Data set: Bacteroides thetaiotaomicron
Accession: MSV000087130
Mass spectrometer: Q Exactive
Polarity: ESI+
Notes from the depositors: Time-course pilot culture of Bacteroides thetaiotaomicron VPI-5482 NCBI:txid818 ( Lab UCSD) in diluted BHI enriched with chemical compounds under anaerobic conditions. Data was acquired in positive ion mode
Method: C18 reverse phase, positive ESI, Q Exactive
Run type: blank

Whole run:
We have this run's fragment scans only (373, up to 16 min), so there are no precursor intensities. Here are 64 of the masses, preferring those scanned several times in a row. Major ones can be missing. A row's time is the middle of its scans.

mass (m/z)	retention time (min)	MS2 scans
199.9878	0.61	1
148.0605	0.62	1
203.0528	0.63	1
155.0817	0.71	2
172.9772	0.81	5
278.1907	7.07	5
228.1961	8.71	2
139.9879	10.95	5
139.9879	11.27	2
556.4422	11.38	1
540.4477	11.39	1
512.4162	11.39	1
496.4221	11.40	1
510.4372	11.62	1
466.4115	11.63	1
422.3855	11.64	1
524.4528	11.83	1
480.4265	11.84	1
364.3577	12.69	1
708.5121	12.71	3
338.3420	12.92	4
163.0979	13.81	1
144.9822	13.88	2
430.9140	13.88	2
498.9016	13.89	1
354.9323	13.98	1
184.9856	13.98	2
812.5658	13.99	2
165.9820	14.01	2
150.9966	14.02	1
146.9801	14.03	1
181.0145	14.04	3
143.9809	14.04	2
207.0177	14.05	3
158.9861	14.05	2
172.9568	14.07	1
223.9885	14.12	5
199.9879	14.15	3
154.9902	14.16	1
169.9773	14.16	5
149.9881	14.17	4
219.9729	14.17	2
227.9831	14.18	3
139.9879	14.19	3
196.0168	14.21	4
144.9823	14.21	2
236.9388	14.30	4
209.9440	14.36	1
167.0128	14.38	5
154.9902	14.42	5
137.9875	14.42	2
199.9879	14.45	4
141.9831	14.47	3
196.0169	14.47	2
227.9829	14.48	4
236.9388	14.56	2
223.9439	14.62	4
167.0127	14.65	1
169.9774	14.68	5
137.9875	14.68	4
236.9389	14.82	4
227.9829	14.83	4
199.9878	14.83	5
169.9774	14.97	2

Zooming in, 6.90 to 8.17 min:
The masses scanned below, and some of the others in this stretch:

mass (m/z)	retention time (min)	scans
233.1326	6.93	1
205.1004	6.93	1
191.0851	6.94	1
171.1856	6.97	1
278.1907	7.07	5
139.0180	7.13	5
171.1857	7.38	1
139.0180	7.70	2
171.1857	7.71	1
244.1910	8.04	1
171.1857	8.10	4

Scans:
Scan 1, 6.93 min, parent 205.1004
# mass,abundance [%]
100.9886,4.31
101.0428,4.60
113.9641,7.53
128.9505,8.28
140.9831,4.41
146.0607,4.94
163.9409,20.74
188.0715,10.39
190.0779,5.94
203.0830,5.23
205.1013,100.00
Tentative composition C16H13+. May be an in-source fragment.

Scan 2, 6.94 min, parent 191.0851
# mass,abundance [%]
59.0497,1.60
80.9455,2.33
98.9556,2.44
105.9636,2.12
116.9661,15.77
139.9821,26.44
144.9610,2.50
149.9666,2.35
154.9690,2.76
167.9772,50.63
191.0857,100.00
Tentative composition C15H11+. May be an in-source fragment.

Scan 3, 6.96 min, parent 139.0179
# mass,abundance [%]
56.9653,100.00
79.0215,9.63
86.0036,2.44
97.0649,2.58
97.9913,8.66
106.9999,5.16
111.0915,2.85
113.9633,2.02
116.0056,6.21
Likely calcium adduct ion: CaC4H7N2O+.

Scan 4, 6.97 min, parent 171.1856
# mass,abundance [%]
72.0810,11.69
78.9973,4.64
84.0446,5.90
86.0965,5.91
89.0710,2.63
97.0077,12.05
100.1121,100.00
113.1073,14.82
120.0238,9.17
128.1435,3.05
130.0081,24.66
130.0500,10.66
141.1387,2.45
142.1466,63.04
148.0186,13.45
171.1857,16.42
C10H23N2+; most likely C10H22N2 as [M+H]+. No structure assigned.
Peaks:
  72.0810 C4H10N+
  86.0965 C5H12N+
  100.1121 C6H14N+
  113.1073 C6H13N2+
  171.1857 C10H23N2+ (precursor)

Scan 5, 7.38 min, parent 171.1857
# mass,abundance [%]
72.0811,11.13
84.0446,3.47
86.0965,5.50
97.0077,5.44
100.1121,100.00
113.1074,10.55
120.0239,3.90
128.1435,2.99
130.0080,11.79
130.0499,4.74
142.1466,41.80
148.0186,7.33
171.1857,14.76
C10H23N2+; most likely C10H22N2 as [M+H]+. No structure assigned.
Peaks:
  72.0811 C4H10N+
  86.0965 C5H12N+
  100.1121 C6H14N+
  113.1074 C6H13N2+
  171.1857 C10H23N2+ (precursor)

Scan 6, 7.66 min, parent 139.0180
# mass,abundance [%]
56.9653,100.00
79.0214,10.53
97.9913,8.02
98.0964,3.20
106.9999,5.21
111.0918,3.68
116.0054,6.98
Likely calcium adduct ion: CaC4H7N2O+.

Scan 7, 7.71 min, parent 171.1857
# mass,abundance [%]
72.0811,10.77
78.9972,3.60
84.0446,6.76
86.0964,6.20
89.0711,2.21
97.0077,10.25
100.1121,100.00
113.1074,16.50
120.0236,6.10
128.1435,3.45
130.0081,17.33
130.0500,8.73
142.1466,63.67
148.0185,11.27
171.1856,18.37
C10H23N2+; most likely C10H22N2 as [M+H]+. No structure assigned.
Peaks:
  72.0811 C4H10N+
  86.0964 C5H12N+
  100.1121 C6H14N+
  113.1074 C6H13N2+
  171.1856 C10H23N2+ (precursor)

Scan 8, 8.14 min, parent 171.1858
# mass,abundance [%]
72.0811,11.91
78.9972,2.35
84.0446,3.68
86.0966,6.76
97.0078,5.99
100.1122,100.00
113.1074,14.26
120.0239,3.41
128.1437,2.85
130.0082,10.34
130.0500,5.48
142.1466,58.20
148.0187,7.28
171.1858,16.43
C10H23N2+; most likely C10H22N2 as [M+H]+. No structure assigned.
Peaks:
  72.0811 C4H10N+
  86.0966 C5H12N+
  100.1122 C6H14N+
  113.1074 C6H13N2+
  171.1858 C10H23N2+ (precursor)

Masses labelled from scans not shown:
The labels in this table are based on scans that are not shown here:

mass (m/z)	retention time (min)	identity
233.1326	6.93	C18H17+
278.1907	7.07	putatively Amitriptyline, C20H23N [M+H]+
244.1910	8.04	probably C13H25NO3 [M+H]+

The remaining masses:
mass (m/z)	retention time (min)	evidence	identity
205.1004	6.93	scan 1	tentatively C16H13+
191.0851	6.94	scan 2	tentatively C15H11+
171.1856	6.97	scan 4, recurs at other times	probably C10H22N2 [M+H]+ (perhaps background, or a peak's tail)
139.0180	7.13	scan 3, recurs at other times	probably a calcium adduct ion (perhaps background, or a peak's tail)
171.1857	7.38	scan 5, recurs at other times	probably C10H22N2 [M+H]+ (perhaps background, or a peak's tail)
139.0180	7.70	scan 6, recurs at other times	probably a calcium adduct ion (perhaps background, or a peak's tail)
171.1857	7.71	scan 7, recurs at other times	probably C10H22N2 [M+H]+ (perhaps background, or a peak's tail)
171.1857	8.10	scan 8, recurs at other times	probably C10H22N2 [M+H]+ (perhaps background, or a peak's tail)